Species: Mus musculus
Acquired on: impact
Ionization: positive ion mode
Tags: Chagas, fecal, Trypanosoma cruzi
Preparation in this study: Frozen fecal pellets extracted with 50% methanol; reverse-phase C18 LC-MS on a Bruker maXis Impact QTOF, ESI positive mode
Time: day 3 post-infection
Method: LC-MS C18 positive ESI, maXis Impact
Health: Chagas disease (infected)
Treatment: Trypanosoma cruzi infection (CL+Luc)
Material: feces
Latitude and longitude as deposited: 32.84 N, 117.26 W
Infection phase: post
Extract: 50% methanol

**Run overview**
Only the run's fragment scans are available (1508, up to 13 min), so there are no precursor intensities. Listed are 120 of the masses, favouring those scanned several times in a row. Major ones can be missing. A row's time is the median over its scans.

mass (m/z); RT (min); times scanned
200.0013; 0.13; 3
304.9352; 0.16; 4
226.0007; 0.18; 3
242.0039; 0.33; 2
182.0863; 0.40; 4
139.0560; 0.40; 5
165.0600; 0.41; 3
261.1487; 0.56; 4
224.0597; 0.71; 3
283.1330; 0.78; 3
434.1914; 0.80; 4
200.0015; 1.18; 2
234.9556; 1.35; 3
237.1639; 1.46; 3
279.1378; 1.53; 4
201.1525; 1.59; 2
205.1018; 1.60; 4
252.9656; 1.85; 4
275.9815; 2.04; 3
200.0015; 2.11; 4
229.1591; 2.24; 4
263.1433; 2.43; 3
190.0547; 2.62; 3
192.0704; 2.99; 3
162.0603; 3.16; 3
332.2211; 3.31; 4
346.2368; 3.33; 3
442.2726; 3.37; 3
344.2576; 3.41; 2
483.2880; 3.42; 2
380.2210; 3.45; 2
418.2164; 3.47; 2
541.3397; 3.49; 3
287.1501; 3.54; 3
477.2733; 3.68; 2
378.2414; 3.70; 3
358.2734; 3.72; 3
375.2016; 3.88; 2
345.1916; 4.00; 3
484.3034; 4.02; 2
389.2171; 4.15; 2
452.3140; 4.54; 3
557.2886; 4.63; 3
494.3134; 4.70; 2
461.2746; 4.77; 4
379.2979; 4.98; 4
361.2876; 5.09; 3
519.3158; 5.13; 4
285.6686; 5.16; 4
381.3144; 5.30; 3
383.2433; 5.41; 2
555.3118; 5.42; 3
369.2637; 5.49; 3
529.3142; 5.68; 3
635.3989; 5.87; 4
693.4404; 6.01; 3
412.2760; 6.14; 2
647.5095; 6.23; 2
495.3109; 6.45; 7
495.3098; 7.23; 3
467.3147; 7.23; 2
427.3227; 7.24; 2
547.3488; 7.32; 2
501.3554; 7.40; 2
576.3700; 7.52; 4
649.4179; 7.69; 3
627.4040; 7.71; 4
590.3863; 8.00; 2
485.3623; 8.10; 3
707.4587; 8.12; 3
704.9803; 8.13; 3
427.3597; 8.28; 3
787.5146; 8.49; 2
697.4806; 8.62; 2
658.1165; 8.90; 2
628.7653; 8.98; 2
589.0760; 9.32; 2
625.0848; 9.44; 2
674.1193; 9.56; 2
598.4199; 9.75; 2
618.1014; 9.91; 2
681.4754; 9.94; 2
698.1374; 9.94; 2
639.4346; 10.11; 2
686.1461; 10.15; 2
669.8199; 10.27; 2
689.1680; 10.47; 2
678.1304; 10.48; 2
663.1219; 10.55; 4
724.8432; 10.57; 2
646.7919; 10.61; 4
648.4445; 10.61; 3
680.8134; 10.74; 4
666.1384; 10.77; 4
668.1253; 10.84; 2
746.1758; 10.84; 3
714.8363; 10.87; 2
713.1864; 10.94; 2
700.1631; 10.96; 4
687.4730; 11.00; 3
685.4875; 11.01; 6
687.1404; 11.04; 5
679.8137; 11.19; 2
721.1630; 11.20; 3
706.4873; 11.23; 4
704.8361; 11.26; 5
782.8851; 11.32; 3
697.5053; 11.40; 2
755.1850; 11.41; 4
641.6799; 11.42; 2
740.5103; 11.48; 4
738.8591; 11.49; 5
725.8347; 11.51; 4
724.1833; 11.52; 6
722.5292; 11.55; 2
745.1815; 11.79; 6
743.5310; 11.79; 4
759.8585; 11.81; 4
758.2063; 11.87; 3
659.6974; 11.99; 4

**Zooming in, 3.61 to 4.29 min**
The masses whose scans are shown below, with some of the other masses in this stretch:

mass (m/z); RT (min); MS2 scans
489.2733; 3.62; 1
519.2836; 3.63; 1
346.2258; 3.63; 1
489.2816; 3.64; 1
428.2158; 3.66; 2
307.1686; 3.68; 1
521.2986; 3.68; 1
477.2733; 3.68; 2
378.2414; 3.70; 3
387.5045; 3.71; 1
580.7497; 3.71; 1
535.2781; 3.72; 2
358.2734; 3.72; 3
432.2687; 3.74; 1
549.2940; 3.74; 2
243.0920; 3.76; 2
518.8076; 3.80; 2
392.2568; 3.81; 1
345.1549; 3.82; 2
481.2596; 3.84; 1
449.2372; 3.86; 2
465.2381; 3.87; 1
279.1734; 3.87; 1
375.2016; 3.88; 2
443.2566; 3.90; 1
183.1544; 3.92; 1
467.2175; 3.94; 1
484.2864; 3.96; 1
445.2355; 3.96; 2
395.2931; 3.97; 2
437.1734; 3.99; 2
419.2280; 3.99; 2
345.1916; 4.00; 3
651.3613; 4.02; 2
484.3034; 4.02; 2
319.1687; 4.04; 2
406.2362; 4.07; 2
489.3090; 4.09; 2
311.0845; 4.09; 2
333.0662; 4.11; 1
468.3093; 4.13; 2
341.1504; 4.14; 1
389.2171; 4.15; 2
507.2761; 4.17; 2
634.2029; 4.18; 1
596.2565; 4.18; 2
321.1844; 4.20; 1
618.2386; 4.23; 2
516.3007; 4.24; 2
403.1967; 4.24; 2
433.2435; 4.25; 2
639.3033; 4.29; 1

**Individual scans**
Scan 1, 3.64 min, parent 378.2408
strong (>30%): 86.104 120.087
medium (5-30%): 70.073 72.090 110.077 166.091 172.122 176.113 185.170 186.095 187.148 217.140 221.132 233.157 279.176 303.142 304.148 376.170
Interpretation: Tentative composition C20H32N3O4+. Some main peaks are unassigned, so the spectrum may be mixed.

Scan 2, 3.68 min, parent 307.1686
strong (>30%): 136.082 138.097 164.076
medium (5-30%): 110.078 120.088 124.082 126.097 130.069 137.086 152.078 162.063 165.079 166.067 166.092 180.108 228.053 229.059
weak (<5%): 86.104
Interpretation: Tentative composition C16H23N2O4+. This scan alone may not settle the call. Some main peaks are unassigned, so the spectrum may be mixed.

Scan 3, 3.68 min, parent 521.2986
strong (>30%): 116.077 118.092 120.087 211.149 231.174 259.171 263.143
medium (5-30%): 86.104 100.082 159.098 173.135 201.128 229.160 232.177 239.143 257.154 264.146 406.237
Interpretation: Tentative composition C26H41N4O7+. Estimated probability 0.51.
Peaks: 173.135: C13H17+; 201.128: C14H17O+; 211.149: C16H19+; 229.160: C16H21O+; 259.171: C17H23O2+; 406.237: C21H32N3O5+ (loss of C5H9NO2)

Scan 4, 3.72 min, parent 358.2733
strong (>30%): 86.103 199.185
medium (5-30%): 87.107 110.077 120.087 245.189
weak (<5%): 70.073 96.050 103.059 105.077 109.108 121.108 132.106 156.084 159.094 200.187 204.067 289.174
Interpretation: Tentative composition C18H36N3O4+. Some main peaks are unassigned, so the spectrum may be mixed.

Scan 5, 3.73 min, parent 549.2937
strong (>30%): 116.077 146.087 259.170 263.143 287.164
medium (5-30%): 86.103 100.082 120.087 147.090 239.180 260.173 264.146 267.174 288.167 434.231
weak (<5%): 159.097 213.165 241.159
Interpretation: Tentative composition C27H41N4O8+. Estimated probability 0.63.
Peaks: 213.165: C16H21+; 239.180: C18H23+; 259.170: C17H23O2+; 263.143: C19H19O+; 434.231: C22H32N3O6+ (loss of C5H9NO2)

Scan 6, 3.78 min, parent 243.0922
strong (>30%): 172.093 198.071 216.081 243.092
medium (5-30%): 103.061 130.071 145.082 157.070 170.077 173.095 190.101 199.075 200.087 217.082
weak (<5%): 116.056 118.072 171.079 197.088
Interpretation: Tentative formulas, best first: C9H15N4O2S+, score 0.77. Top candidate: [M+H]+ of C9H14N4O2S. Assuming C9H15N4O2S+: fragment formulas: 216.081 C8H14N3O2S+, 200.087 C8H14N3OS+, 198.071 C8H12N3OS+, 172.093 C7H14N3S+, 170.077 C7H12N3S+, 145.082 C6H13N2S+. Neutral losses: HCN to 216.081, HNCO to 200.087, CH3NO to 198.071.

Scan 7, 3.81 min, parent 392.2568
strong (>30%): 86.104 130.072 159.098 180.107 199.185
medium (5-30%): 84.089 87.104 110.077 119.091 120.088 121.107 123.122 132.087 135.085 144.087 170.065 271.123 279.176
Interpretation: Likely formula C21H33N3O4 ([M+H]+, ion C21H34N3O4+). Some main peaks are unassigned, so the spectrum may be mixed.

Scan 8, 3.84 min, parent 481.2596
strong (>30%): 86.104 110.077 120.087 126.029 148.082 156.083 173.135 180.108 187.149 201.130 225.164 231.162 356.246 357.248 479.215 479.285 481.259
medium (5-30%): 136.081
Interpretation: Likely formula C21H40N2O8S ([M+H]+, ion C21H41N2O8S+). This scan alone may not settle the call. Estimated probability 0.89.
Candidates for C21H40N2O8S [M+H]+, with the chance of each: C[N+](C)(C)CC(CC(=O)[O-])OC(=O)CCCCCCCCCCC(=O)NCCS(=O)(=O)O (in silico): 0.18; something else: 0.82
Peaks: 136.081: C5H14NOS+; 156.083: C11H10N+; 173.135: C13H17+; 180.108: C7H18NO2S+; 187.149: C14H19+; 201.130: C14H17O+; 225.164: C17H21+; 231.162: C12H23O4+; 356.246: C19H34NO5+ (loss of C2H7NO3S); 481.259: C21H41N2O8S+ (precursor)

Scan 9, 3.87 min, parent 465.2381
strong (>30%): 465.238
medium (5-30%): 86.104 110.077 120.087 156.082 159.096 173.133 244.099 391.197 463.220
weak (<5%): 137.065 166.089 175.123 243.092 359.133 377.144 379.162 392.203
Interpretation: Tentative composition C25H34N2NaO5+. Another ion of the same compound would help confirm this.

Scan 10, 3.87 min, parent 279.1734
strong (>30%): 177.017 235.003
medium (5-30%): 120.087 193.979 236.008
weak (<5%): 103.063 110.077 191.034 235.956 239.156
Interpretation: Tentative composition C15H23N2O3+. This scan alone may not settle the call. Some main peaks are unassigned, so the spectrum may be mixed.

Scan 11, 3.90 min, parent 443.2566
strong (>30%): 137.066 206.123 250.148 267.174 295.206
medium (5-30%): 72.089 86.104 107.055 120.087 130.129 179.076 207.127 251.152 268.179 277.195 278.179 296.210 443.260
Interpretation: Tentative composition C25H35N2O5+. This scan alone may not settle the call.

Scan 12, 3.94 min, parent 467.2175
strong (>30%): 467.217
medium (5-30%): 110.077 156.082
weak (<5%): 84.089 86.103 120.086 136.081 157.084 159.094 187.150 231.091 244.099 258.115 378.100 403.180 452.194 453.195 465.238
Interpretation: Tentative composition C24H32N2NaO6+. Another ion of the same compound would help confirm this. Estimated probability 0.66.
Peaks: 156.082: C11H10N+; 187.150: C14H19+; 244.099: C14H14NO3+; 258.115: C15H16NO3+; 467.217: C24H32N2NaO6+ (precursor)

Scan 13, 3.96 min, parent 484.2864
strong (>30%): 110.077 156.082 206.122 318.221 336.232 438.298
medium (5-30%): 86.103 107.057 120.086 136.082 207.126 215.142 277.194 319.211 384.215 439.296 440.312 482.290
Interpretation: Tentative composition C27H38N3O5+. This scan alone may not settle the call.

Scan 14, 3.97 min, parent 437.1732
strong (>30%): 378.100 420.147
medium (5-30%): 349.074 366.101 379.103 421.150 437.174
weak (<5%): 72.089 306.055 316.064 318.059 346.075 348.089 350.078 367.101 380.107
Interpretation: Tentative formulas, best first: C16H29N4O8S+, score 0.33. Neutral losses: NH3 to 420.147, C3H9N to 378.100.

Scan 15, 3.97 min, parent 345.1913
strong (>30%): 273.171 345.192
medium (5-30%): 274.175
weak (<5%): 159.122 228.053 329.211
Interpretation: Tentative composition C21H29O2S+. This scan alone may not settle the call. Estimated probability 0.71.
Candidates for C21H28O2S [M+H]+, with the chance of each: CC(=O)C1CCC2C3CC4SCC5(CCC(=O)C=C45)C3CCC12C: 0.25; CC(=O)C1CCC2C3CC4=C5CC(=O)CCC5(CS4)C3CCC12C: 0.05; something else: 0.70
Peaks: 273.171: C18H25S+ (loss of C3H4O2); 345.192: C21H29O2S+ (precursor)

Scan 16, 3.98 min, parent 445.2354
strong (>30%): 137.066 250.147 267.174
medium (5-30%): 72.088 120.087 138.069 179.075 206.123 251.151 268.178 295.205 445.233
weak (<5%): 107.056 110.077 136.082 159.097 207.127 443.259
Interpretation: [M+H]+ of C24H32N2O6; best candidate, uncertain: JBIR-94, COc1cc(CCC(=O)NCCCCNC(=O)CCc2ccc(O)c(OC)c2)ccc1O. Estimated probability 0.59.
Candidates for C24H32N2O6 [M+H]+, with the chance of each: JBIR-94, COc1cc(CCC(=O)NCCCCNC(=O)CCc2ccc(O)c(OC)c2)ccc1O: 0.59; COc1ccc(CCC(=O)NCCCCNC(=O)CCc2ccc(OC)c(O)c2)cc1O (in silico): 0.03; something else: 0.38

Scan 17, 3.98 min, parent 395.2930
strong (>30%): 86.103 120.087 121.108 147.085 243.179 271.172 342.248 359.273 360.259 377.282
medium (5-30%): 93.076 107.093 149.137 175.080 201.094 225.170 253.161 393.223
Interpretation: Likely formula C22H38N2O4 ([M+H]+, ion C22H39N2O4+). Some main peaks are unassigned, so the spectrum may be mixed.

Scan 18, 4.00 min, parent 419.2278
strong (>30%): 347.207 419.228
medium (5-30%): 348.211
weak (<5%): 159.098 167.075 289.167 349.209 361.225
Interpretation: Likely formula C18H36O9 ([M+Na]+, ion C18H36NaO9+). Estimated probability 0.90. Class: Carboxylic acids and derivatives.
Candidates for C18H36O9 [M+Na]+, with the chance of each: CCCOCCOCCOCCOCCOCCOCCOCCC(=O)O: 0.06; O=C(O)CCOCCCOCCCOCCCOCCCOCC(O)CO (in silico): 0.04; CC(C)OCCOCCOCCOCCOCCOCCOCCC(=O)O: 0.04; COCCOCCOCCOCCOCCCOCCCOCCC(=O)O (in silico): 0.03; something else: 0.83

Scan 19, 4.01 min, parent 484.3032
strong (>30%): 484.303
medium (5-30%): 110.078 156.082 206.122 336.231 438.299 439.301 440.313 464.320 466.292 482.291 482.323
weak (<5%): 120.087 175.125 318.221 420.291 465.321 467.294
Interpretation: Neutral losses: H2O to 466.292, CO2 to 440.313, CH2O2 to 438.299. By mass alone: 156.082 C11H10N+.

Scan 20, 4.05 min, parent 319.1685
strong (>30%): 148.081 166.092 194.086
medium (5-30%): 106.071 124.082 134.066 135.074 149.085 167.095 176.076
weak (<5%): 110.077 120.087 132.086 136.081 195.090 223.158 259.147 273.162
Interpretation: The ion is C17H23N2O4+. This scan alone may not settle the call. Some main peaks are unassigned, so the spectrum may be mixed.

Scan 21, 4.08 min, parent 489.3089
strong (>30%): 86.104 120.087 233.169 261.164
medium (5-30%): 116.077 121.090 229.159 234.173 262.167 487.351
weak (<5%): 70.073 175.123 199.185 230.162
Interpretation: Likely formula C26H40N4O5 ([M+H]+, ion C26H41N4O5+). Some main peaks are unassigned, so the spectrum may be mixed.

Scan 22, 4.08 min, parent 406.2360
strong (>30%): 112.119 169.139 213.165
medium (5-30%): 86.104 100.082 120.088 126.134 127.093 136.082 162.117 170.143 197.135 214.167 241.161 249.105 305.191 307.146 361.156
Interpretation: Tentative composition C21H32N3O5+. This scan alone may not settle the call. Some main peaks are unassigned, so the spectrum may be mixed.

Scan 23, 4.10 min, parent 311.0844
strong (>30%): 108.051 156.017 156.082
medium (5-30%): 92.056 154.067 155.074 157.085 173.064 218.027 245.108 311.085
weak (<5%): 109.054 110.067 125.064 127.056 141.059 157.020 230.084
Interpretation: Likely Sulfadimethoxine, COc1cc(NS(=O)(=O)c2ccc(N)cc2)nc(OC)n1 (C12H14N4O4S, [M+H]+). Estimated probability 0.80. Class: Benzene and substituted derivatives.
Candidates for C12H14N4O4S [M+H]+, with the chance of each: Sulfadimethoxine, COc1cc(NS(=O)(=O)c2ccc(N)cc2)nc(OC)n1: 0.80; Sulfadoxine, COc1ncnc(NS(=O)(=O)c2ccc(N)cc2)c1OC: 0.08; sulphamoprine, COc1cc(OC)nc(NS(=O)(=O)c2ccc(N)cc2)n1: 0.07; something else: 0.05
Peaks: 127.056: C10H7+ (loss of C2H8N4O4S); 154.067: C11H8N+ (loss of CH7N3O4S); 156.082: C11H10N+ (loss of CH5N3O4S); 173.064: C8H13O2S+ (loss of C4H2N4O2); 218.027: C11H8NO2S+ (loss of CH7N3O2); 311.085: C12H15N4O4S+ (precursor)

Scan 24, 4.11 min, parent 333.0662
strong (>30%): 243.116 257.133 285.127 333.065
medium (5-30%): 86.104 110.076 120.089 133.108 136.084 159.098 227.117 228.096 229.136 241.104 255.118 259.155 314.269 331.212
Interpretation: Appears at about the same time as scan 23, and together they fit one molecule, C12H14N4O4S, as [M+H]+ there and [M+Na]+ here. So this ion is probably C12H14N4NaO4S+.

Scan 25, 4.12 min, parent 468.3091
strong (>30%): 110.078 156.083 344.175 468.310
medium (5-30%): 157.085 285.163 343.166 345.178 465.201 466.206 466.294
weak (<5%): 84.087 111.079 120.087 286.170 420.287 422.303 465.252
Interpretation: Tentative composition C24H42N3O6+. This scan alone may not settle the call. Some main peaks are unassigned, so the spectrum may be mixed.

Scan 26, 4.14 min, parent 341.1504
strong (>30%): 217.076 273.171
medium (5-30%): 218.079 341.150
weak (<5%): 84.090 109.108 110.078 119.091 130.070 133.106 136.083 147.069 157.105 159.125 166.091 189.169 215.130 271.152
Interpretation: Tentative composition C17H22N2NaO4+. Another ion of the same compound would help confirm this. Some main peaks are unassigned, so the spectrum may be mixed.

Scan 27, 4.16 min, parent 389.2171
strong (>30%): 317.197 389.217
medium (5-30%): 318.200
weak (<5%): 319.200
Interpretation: Tentative composition C17H34NaO8+. Estimated probability 0.80.
Candidates for C17H34O8 [M+Na]+, with the chance of each: CCCCOCCOCCOCCOCCOCCOCCC(=O)O: 0.37; something else: 0.63

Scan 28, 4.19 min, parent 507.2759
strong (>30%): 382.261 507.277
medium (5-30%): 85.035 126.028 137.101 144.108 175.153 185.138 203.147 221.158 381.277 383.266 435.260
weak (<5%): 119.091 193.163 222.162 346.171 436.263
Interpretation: Tentative composition C23H43N2O8S+. Estimated probability 0.51.
Peaks: 119.091: C6H15S+; 185.138: C11H21S+; 203.147: C11H23OS+; 221.158: C11H25O2S+; 346.171: C16H28NO5S+ (loss of C7H15NO3); 507.277: C23H43N2O8S+ (precursor)

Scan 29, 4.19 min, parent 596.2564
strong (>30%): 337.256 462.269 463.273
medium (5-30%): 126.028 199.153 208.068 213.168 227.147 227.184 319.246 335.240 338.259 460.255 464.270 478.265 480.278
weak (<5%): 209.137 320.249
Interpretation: Tentatively 3-Sulfocholyltaurine, CC(CCC(=O)NCCS(=O)(=O)O)C1CCC2C3C(O)CC4CC(OS(=O)(=O)O)CCC4(C)C3CC(O)C12C or a related isomer (C26H45NO10S2, [M+H]+). Estimated probability 0.53.
Candidates for C26H45NO10S2 [M+H]+, with the chance of each: 3-Sulfocholyltaurine, CC(CCC(=O)NCCS(=O)(=O)O)C1CCC2C3C(O)CC4CC(OS(=O)(=O)O)CCC4(C)C3CC(O)C12C: 0.40; CC(CCC(=O)NCCS(=O)(=O)O)C1CCC2C3C(OS(=O)(=O)O)CC4CC(O)CCC4(C)C3CC(O)C12C: 0.13; CC(CCC(=O)NCCS(=O)(=O)O)C1CCC2C3C(OS(=O)(=O)O)C(O)C4CC(O)CCC4(C)C3CCC12C: 0.06; something else: 0.41
Peaks: 199.153: C12H23S+; 209.137: C13H21S+; 213.168: C13H25S+; 227.147: C13H23OS+; 227.184: C14H27S+

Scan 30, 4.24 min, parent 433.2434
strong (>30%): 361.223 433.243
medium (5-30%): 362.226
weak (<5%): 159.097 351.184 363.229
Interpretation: Likely formula C19H38O9 ([M+Na]+, ion C19H38NaO9+). Estimated probability 0.72.
Candidates for C19H38O9 [M+Na]+, with the chance of each: CCCCOCCOCCOCCOCCOCCOCCOCCC(=O)O: 0.23; something else: 0.77

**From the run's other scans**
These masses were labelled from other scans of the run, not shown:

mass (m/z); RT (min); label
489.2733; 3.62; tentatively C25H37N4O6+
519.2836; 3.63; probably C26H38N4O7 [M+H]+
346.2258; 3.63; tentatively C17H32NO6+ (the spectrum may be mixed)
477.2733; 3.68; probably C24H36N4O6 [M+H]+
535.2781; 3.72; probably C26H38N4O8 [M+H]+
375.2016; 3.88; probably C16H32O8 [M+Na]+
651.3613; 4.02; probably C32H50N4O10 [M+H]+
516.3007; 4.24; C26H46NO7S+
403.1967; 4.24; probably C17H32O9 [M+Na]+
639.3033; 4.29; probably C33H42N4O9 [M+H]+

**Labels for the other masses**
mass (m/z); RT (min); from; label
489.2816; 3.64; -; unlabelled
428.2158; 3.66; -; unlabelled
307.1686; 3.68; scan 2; tentatively C16H23N2O4+ (the spectrum may be mixed)
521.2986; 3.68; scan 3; tentatively C26H41N4O7+
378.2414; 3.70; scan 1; tentatively C20H32N3O4+ (the spectrum may be mixed)
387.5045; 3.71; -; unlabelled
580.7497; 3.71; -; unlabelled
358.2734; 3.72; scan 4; tentatively C18H36N3O4+ (the spectrum may be mixed)
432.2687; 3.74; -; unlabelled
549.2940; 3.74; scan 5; tentatively C27H41N4O8+
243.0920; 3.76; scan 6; unlabelled
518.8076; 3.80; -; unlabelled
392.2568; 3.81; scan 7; probably C21H33N3O4 [M+H]+ (the spectrum may be mixed)
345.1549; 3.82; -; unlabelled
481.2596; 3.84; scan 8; probably C21H40N2O8S [M+H]+
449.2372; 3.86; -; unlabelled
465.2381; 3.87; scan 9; tentatively C25H34N2NaO5+
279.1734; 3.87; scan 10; tentatively C15H23N2O3+ (the spectrum may be mixed)
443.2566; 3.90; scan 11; tentatively C25H35N2O5+
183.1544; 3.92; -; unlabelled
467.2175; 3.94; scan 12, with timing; probably [M+Na]+ of the molecule that gives 445.2355 (tentatively JBIR-94)
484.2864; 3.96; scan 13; tentatively C27H38N3O5+
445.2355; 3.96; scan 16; tentatively JBIR-94, C24H32N2O6 [M+H]+
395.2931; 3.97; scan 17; probably C22H38N2O4 [M+H]+ (the spectrum may be mixed)
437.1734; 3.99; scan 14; unlabelled
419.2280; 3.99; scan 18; probably C18H36O9 [M+Na]+
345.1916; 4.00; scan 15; tentatively C21H29O2S+, in a PEG-type series, so probably a contaminant
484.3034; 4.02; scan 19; unlabelled
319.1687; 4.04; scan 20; probably C17H23N2O4+ (the spectrum may be mixed)
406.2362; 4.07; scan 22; tentatively C21H32N3O5+ (the spectrum may be mixed)
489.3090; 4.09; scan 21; probably C26H40N4O5 [M+H]+ (the spectrum may be mixed)
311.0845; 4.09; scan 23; likely Sulfadimethoxine, C12H14N4O4S [M+H]+, often an added standard
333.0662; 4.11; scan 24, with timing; probably [M+Na]+ of the molecule that gives 311.0845 (likely Sulfadimethoxine), often an added standard
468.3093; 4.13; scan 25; tentatively C24H42N3O6+ (the spectrum may be mixed)
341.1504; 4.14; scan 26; tentatively C17H22N2NaO4+ (the spectrum may be mixed)
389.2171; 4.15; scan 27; tentatively C17H34NaO8+, in a PEG-type series, so probably a contaminant
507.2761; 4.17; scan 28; tentatively C23H43N2O8S+
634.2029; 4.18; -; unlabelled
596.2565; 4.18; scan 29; tentatively 3-Sulfocholyltaurine or an isomer, C26H45NO10S2 [M+H]+
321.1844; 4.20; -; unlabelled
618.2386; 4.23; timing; probably [M+Na]+ of the molecule that gives 596.2565 (tentatively 3-Sulfocholyltaurine or an isomer)
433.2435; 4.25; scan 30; probably C19H38O9 [M+Na]+, in a PEG-type series, so probably a contaminant

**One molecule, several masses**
- At 3.96 min, 2 masses probably come from one molecule, tentatively JBIR-94 (C24H32N2O6): 445.2355 [M+H]+ and 467.2175 [M+Na]+.
- At 4.09 min, 2 masses probably come from one molecule, likely Sulfadimethoxine (C12H14N4O4S), often an added standard: 311.0845 [M+H]+ and 333.0662 [M+Na]+.
- At 4.18 min, 2 masses probably come from one molecule, tentatively 3-Sulfocholyltaurine or an isomer (C26H45NO10S2): 596.2565 [M+H]+ and 618.2386 [M+Na]+.